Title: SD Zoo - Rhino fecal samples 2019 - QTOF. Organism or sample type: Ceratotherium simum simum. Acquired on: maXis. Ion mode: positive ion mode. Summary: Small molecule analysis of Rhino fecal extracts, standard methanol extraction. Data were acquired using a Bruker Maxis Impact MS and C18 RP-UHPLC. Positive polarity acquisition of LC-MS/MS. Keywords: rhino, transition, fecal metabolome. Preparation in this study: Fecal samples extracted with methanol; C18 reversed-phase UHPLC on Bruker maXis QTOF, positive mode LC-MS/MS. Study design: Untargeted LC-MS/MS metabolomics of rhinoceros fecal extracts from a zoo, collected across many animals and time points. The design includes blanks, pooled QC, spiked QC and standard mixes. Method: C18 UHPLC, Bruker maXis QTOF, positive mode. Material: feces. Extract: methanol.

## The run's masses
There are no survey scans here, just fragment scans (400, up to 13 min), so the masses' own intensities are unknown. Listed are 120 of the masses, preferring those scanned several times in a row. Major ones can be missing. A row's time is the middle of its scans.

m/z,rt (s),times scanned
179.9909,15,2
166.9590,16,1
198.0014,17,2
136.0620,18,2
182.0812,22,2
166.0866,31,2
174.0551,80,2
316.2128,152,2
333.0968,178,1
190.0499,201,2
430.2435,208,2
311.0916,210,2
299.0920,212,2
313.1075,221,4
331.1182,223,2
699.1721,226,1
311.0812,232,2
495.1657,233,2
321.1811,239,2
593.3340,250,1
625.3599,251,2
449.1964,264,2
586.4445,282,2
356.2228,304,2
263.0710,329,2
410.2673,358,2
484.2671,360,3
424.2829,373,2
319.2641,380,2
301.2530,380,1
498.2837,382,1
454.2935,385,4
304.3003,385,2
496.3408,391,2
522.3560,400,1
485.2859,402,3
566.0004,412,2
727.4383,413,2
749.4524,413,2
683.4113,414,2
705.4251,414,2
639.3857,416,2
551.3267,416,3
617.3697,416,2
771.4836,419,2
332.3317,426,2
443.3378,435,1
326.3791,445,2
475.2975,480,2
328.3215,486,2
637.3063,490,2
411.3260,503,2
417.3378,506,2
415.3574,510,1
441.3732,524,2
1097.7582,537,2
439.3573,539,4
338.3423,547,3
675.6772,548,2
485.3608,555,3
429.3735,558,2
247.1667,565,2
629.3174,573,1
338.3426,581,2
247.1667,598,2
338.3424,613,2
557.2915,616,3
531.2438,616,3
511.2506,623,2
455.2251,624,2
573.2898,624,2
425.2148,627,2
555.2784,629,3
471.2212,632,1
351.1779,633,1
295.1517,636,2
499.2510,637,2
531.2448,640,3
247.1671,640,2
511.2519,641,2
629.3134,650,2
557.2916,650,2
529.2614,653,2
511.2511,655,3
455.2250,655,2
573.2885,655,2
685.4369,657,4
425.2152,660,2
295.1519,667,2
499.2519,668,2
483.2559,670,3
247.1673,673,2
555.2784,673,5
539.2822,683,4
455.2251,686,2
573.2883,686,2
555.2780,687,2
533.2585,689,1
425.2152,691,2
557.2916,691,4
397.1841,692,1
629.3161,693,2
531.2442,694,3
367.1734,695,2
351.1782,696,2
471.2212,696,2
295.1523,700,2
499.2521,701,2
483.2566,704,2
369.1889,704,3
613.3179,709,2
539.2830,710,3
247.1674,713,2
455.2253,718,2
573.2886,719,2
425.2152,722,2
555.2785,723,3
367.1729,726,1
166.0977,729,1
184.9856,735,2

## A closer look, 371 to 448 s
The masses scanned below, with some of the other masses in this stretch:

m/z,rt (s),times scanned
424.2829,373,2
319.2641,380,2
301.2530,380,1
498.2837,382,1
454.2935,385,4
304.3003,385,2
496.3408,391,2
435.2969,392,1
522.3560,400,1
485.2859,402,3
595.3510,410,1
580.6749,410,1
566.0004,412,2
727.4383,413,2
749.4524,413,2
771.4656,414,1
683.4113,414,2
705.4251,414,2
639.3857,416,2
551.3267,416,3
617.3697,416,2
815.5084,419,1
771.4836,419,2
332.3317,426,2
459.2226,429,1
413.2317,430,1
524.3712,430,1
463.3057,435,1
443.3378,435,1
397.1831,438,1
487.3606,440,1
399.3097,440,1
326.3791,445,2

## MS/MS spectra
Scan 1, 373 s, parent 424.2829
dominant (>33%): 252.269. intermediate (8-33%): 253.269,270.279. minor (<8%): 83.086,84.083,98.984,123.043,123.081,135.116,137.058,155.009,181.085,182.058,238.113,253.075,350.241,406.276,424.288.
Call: Ion formula probably C20H43NO6P+. A better scan would help confirm this.
Assigned peaks:
- 98.984 H4O4P+
- 252.269 C17H34N+
- 270.279 C17H36NO+
- 424.288 C20H43NO6P+ (precursor)

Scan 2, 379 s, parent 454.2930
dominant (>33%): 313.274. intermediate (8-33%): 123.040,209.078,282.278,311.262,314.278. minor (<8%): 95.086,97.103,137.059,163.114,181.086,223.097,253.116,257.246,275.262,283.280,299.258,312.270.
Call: Fragments are those of a lysophosphatidylethanolamine. Mass fits LPE 16:0, C21H44NO7P, as [M+H]+. Branching and the place of the chain on the backbone are not determined.
Assigned peaks:
- 95.086 C7H11+
- 223.097 C12H15O4+
- 299.258 C18H35O3+
- 313.274 C19H37O3+

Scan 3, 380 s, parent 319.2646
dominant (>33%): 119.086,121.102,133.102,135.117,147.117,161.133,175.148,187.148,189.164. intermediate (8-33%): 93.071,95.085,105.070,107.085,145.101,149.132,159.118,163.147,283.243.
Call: [M+H]+ of C21H34O2; a weak lead is 3alpha-hydroxy-5alpha-pregnan-20-one, CC(=O)C1CCC2C3CCC4CC(O)CCC4(C)C3CCC12C or something close to it. Class: Steroids and steroid derivatives.
Assigned peaks:
- 95.085 C7H11+
- 105.070 C8H9+
- 107.085 C8H11+
- 119.086 C9H11+
- 121.102 C9H13+
- 133.102 C10H13+
- 135.117 C10H15+
- 145.101 C11H13+
- 147.117 C11H15+
- 149.132 C11H17+
- 159.118 C12H15+
- 161.133 C12H17+
- 175.148 C13H19+
- 187.148 C14H19+
- 189.164 C14H21+
- 283.243 C21H31+
Possible structures for C21H34O2 [M+H]+ (probability):
- 3alpha-hydroxy-5alpha-pregnan-20-one, CC(=O)C1CCC2C3CCC4CC(O)CCC4(C)C3CCC12C (0.26)
- CC(=O)C1CCC2C3CCC4CC(C)(O)CCC4C3CCC12C (0.06)
- CC(=O)C1CCC2C3CCC4(C)CC(O)CCC4C3CCC12C (0.04)
- CC=C1CCC2C3CCC4CC(O)CCC4(C)C3C(O)CC12C (0.03)
- none of these (0.61)

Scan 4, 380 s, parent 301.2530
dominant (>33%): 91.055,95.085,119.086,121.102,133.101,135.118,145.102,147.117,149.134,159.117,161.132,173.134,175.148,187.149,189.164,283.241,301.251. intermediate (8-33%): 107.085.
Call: Comes out with scan 3, and together they fit one molecule, C21H34O2, as [M+H]+ there and [M+H-H2O]+ here. So this ion is probably C21H33O+.
Assigned peaks:
- 91.055 C7H7+
- 95.085 C7H11+
- 107.085 C8H11+
- 119.086 C9H11+
- 121.102 C9H13+
- 133.101 C10H13+
- 135.118 C10H15+
- 145.102 C11H13+
- 147.117 C11H15+
- 149.134 C11H17+
- 159.117 C12H15+
- 161.132 C12H17+
- 173.134 C13H17+
- 175.148 C13H19+
- 187.149 C14H19+
- 189.164 C14H21+
- 283.241 C21H31+
- 301.251 C21H33O+ (precursor)

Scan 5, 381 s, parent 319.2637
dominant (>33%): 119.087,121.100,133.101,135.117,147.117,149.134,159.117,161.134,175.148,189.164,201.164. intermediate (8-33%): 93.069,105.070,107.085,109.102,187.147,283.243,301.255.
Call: [M+H]+ of C21H34O2; a weak lead is 3alpha-hydroxy-5alpha-pregnan-20-one, CC(=O)C1CCC2C3CCC4CC(O)CCC4(C)C3CCC12C or something close to it. Class: Steroids and steroid derivatives.
Assigned peaks:
- 93.069 C7H9+
- 105.070 C8H9+
- 107.085 C8H11+
- 109.102 C8H13+
- 119.087 C9H11+
- 133.101 C10H13+
- 135.117 C10H15+
- 147.117 C11H15+
- 149.134 C11H17+
- 159.117 C12H15+
- 175.148 C13H19+
- 189.164 C14H21+
- 201.164 C15H21+
- 283.243 C21H31+
- 301.255 C21H33O+
Possible structures for C21H34O2 [M+H]+ (probability):
- 3alpha-hydroxy-5alpha-pregnan-20-one, CC(=O)C1CCC2C3CCC4CC(O)CCC4(C)C3CCC12C (0.26)
- CC(=O)C1CCC2C3CCC4CC(C)(O)CCC4C3CCC12C (0.06)
- CC(=O)C1CCC2C3CCC4(C)CC(O)CCC4C3CCC12C (0.04)
- CC=C1CCC2C3CCC4CC(O)CCC4(C)C3C(O)CC12C (0.03)
- none of these (0.61)

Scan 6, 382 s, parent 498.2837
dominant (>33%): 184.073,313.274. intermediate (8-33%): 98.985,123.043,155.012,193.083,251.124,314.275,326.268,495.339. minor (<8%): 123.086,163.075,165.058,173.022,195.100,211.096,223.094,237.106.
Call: Ion formula C22H45NO9P+; adduct and structure open. Class: Glycerophospholipids.
Assigned peaks:
- 98.985 H4O4P+
- 173.022 C3H10O6P+
- 313.274 C19H37O3+
- 326.268 C19H36NO3+

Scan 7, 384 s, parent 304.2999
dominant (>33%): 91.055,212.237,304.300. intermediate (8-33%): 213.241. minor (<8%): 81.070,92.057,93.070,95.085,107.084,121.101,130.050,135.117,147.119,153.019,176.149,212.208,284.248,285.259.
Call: Likely Benzododecinium, CCCCCCCCCCCC[N+](C)(C)Cc1ccccc1 or a close isomer (C21H38N, [M]+). Class: Benzene and substituted derivatives. A better scan would help confirm this.
Assigned peaks:
- 91.055 C7H7+
- 93.070 C7H9+
- 121.101 C9H13+
- 135.117 C10H15+
- 212.237 C14H30N+
- 304.300 C21H38N+ (precursor)

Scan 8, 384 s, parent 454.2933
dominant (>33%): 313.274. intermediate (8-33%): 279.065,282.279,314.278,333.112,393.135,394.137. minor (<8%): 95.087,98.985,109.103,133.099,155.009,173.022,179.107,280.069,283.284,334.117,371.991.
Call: Fragments are those of a lysophosphatidylethanolamine. Mass fits LPE 16:0, C21H44NO7P, as [M+H]+.
Assigned peaks:
- 95.087 C7H11+
- 98.985 H4O4P+
- 173.022 C3H10O6P+
- 282.279 C18H36NO+
- 313.274 C19H37O3+

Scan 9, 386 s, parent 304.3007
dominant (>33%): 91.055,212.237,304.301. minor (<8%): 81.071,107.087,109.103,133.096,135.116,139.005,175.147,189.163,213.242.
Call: Likely Benzododecinium, CCCCCCCCCCCC[N+](C)(C)Cc1ccccc1 or a close isomer (C21H38N, [M]+). Class: Benzene and substituted derivatives. A better scan would help confirm this.
Assigned peaks:
- 91.055 C7H7+
- 212.237 C14H30N+
- 304.301 C21H38N+ (precursor)

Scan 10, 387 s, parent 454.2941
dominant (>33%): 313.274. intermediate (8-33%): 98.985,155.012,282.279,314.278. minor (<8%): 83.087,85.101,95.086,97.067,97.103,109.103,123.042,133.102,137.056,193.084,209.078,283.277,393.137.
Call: Fragments are those of a lysophosphatidylethanolamine. Mass fits LPE 16:0, C21H44NO7P, as [M+H]+.
Assigned peaks:
- 85.101 C6H13+
- 95.086 C7H11+
- 98.985 H4O4P+
- 133.102 C10H13+
- 155.012 C3H8O5P+
- 282.279 C18H36NO+
- 313.274 C19H37O3+

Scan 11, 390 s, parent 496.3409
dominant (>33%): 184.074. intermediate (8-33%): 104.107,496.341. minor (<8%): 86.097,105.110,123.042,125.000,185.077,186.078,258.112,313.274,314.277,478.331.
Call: Lipid: LPC 16:0 (C24H50NO7P, [M+H]+).
Assigned peaks:
- 86.097 C5H12N+
- 104.107 C5H14NO+
- 125.000 C2H6O4P+
- 184.074 C5H15NO4P+
- 313.274 C19H37O3+
- 496.341 C24H51NO7P+ (precursor)

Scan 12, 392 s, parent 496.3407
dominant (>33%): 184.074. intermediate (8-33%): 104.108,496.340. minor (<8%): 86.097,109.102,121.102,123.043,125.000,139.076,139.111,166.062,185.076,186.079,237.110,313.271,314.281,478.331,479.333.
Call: lysophosphatidylcholine; LPC 16:0; C24H50NO7P; [M+H]+. Branching and the place of the chain on the backbone are not determined.
Assigned peaks:
- 86.097 C5H12N+
- 104.108 C5H14NO+
- 125.000 C2H6O4P+
- 184.074 C5H15NO4P+
- 478.331 C24H49NO6P+
- 496.340 C24H51NO7P+ (precursor)

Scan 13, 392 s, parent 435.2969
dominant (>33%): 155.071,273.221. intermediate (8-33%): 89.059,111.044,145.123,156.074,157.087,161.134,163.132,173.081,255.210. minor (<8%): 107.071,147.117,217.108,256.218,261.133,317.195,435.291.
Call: Likely Bis[2-(2-butoxyethoxy)ethyl] hexandioate, CCCCOCCOCCOC(=O)CCCCC(=O)OCCOCCOCCCC or a close isomer (C22H42O8, [M+H]+).
Assigned peaks:
- 89.059 C4H9O2+
- 107.071 C4H11O3+
- 111.044 C6H7O2+
- 145.123 C8H17O2+
- 147.117 C11H15+
- 155.071 C8H11O3+
- 157.087 C8H13O3+
- 173.081 C8H13O4+
- 217.108 C10H17O5+
- 255.210 C19H27+
- 261.133 C12H21O6+
- 273.221 C19H29O+
Possible structures for C22H42O8 [M+H]+ (probability):
- Bis[2-(2-butoxyethoxy)ethyl] hexandioate, CCCCOCCOCCOC(=O)CCCCC(=O)OCCOCCOCCCC (0.36)
- bis[2-[2-(2-methylpropoxy)ethoxy]ethyl] hexanedioate, CC(C)COCCOCCOC(=O)CCCCC(=O)OCCOCCOCC(C)C (0.06)
- bis[2-(2-butoxyethoxy)ethyl] 2-methylpentanedioate, CCCCOCCOCCOC(=O)CCC(C)C(=O)OCCOCCOCCCC (0.04)
- none of these (0.54)

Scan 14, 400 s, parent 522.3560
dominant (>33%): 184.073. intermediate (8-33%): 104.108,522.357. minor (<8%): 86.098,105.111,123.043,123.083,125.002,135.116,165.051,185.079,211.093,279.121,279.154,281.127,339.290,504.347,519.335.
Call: lysophosphatidylcholine; LPC 18:1; C26H52NO7P; [M+H]+.
Assigned peaks:
- 86.098 C5H12N+
- 104.108 C5H14NO+
- 184.073 C5H15NO4P+
- 339.290 C21H39O3+
- 522.357 C26H53NO7P+ (precursor)

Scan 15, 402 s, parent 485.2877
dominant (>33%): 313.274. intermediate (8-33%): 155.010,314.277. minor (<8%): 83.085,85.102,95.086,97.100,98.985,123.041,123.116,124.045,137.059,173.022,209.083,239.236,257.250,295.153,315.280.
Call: [M+H]+ of LPG 16:0, C22H45O9P; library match, given at the level the spectrum supports. Belongs to lysophosphatidylglycerol.
Assigned peaks:
- 155.010 C3H8O5P+
- 173.022 C3H10O6P+
- 239.236 C16H31O+
- 313.274 C19H37O3+

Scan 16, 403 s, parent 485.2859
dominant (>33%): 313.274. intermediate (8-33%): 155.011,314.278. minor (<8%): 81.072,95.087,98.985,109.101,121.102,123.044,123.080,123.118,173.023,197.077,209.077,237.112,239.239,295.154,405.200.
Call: Tentative: LPG 16:0 (C22H45O9P, [M+H]+). Branching and the place of the chain on the backbone are not determined. (lysophosphatidylglycerol).
Assigned peaks:
- 109.101 C8H13+
- 155.011 C3H8O5P+
- 313.274 C19H37O3+

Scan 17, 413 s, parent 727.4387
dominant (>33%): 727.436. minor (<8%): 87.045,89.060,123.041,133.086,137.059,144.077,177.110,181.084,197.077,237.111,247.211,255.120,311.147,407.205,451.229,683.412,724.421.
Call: Fragments with one fitting formula: 133.086 C6H13O3+, 89.060 C4H9O2+, 87.045 C4H7O2+.

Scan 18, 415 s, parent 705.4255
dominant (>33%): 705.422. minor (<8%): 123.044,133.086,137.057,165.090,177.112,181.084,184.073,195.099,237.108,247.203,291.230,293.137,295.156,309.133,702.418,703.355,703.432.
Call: Fragments with one fitting formula: 133.086 C6H13O3+.

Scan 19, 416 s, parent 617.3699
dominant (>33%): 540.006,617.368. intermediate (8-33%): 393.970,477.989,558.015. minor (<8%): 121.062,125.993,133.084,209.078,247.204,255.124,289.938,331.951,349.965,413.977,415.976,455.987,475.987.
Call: Unassigned.

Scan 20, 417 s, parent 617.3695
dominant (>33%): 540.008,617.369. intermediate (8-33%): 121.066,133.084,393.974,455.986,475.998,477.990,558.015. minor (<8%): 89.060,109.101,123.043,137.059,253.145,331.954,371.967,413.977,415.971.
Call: Fragments with one fitting formula: 109.101 C8H13+, 89.060 C4H9O2+.

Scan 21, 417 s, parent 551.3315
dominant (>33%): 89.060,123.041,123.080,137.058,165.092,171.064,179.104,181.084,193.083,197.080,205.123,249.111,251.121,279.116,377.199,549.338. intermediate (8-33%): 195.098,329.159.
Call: Fragments with one fitting formula: 165.092 C10H13O2+, 89.060 C4H9O2+.

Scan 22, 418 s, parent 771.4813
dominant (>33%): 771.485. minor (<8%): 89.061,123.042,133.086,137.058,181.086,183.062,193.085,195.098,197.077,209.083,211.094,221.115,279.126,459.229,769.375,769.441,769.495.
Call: Fragments with one fitting formula: 133.086 C6H13O3+, 89.061 C4H9O2+.

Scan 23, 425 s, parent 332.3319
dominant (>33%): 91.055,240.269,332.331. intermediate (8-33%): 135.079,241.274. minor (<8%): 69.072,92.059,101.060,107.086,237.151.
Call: [M]+ of C23H42N: Benzyl-dimethyl-tetradecylammonium, CCCCCCCCCCCCCC[N+](C)(C)Cc1ccccc1, or an isomer much like it. Class: Benzene and substituted derivatives.
Assigned peaks:
- 91.055 C7H7+
- 240.269 C16H34N+
- 332.331 C23H42N+ (precursor)

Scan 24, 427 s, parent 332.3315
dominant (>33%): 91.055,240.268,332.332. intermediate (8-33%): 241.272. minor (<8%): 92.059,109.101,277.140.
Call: Ion formula C23H42N+; adduct and structure open. Class: Benzene and substituted derivatives.
Assigned peaks:
- 91.055 C7H7+
- 109.101 C8H13+
- 240.268 C16H34N+
- 332.332 C23H42N+ (precursor)

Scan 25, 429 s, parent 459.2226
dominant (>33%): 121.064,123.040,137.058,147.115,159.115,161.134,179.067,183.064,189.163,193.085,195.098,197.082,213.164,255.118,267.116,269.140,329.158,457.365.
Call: No annotation.

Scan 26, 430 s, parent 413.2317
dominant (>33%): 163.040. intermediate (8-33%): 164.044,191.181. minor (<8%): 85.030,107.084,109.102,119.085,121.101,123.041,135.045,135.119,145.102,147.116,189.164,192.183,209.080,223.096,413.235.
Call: Ion formula probably C25H33O5+. A better scan would help confirm this.
Assigned peaks:
- 135.045 C8H7O2+
- 163.040 C9H7O3+
- 189.164 C14H21+
- 413.235 C25H33O5+ (precursor)

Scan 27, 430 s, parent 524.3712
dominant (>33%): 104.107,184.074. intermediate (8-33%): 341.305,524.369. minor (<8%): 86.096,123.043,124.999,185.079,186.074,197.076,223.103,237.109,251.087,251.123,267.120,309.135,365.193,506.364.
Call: LPC 18:0, C26H54NO7P, [M+H]+; lysophosphatidylcholine by its class-specific fragments. The spectrum gives chain length, not branching or attachment site.
Assigned peaks:
- 86.096 C5H12N+
- 104.107 C5H14NO+
- 124.999 C2H6O4P+
- 184.074 C5H15NO4P+
- 341.305 C21H41O3+
- 506.364 C26H53NO6P+
- 524.369 C26H55NO7P+ (precursor)

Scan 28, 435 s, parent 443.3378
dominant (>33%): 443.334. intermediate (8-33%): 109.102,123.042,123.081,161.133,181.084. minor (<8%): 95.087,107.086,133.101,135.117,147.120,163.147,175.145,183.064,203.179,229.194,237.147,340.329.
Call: Fragments with one fitting formula: 161.133 C12H17+, 135.117 C10H15+, 123.081 C8H11O+, 109.102 C8H13+, 107.086 C8H11+.

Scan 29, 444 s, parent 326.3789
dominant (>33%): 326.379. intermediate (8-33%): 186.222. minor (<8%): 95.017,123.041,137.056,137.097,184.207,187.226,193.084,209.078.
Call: [M]+ of C22H48N: Didecyl-dimethylammonium, CCCCCCCCCC[N+](C)(C)CCCCCCCCCC, or an isomer much like it. Class: Organonitrogen compounds.
Assigned peaks:
- 184.207 C12H26N+
- 186.222 C12H28N+
- 326.379 C22H48N+ (precursor)

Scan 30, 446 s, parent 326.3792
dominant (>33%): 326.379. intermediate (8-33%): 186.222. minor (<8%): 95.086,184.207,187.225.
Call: [M]+ of C22H48N: Didecyl-dimethylammonium, CCCCCCCCCC[N+](C)(C)CCCCCCCCCC, or an isomer much like it. Class: Organonitrogen compounds.
Assigned peaks:
- 184.207 C12H26N+
- 186.222 C12H28N+
- 326.379 C22H48N+ (precursor)

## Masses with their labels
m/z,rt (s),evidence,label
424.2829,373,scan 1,tentatively C20H43NO6P+
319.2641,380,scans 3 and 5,"tentatively 3alpha-hydroxy-5alpha-pregnan-20-one or an isomer, C21H34O2 [M+H]+"
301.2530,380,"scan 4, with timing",probably [M+H-H2O]+ of the molecule that gives 319.2641 (tentatively 3alpha-hydroxy-5alpha-pregnan-20-one or an isomer)
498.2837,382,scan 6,C22H45NO9P+
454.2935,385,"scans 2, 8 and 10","LPE 16:0, C21H44NO7P [M+H]+"
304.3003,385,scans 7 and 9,"likely Benzododecinium or an isomer, C21H38N [M]+, usually a lab contaminant"
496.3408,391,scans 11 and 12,"LPC 16:0, C24H50NO7P [M+H]+"
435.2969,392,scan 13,"likely Bis[2-(2-butoxyethoxy)ethyl] hexandioate or an isomer, C22H42O8 [M+H]+, usually a lab contaminant"
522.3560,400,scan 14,"LPC 18:1, C26H52NO7P [M+H]+"
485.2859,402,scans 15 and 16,"putatively LPG 16:0, C22H45O9P [M+H]+"
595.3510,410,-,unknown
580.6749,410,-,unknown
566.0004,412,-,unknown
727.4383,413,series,"likely a PEG-type polymer or detergent, one of a series with steps of C2H4O"
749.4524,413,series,"likely a PEG-type polymer or detergent, one of a series with steps of C2H4O"
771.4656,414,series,"likely a PEG-type polymer or detergent, one of a series with steps of C2H4O"
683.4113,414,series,"likely a PEG-type polymer or detergent, one of a series with steps of C2H4O"
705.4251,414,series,"likely a PEG-type polymer or detergent, one of a series with steps of C2H4O"
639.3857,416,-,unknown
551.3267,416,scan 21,unknown
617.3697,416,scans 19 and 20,unknown
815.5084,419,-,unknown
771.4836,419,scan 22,unknown
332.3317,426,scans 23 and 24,"Benzyl-dimethyl-tetradecylammonium or an isomer, C23H42N [M]+, usually a lab contaminant"
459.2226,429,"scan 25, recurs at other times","unknown (perhaps background, or a peak's tail)"
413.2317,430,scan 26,tentatively C25H33O5+
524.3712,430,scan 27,"LPC 18:0, C26H54NO7P [M+H]+"
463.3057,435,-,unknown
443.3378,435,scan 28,unknown
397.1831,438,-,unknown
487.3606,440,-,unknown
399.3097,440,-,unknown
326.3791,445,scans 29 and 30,"Didecyl-dimethylammonium or an isomer, C22H48N [M]+, usually a lab contaminant"

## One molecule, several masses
- At 380 s, 2 masses probably come from one molecule, tentatively 3alpha-hydroxy-5alpha-pregnan-20-one or an isomer (C21H34O2): 319.2641 [M+H]+ and 301.2530 [M+H-H2O]+.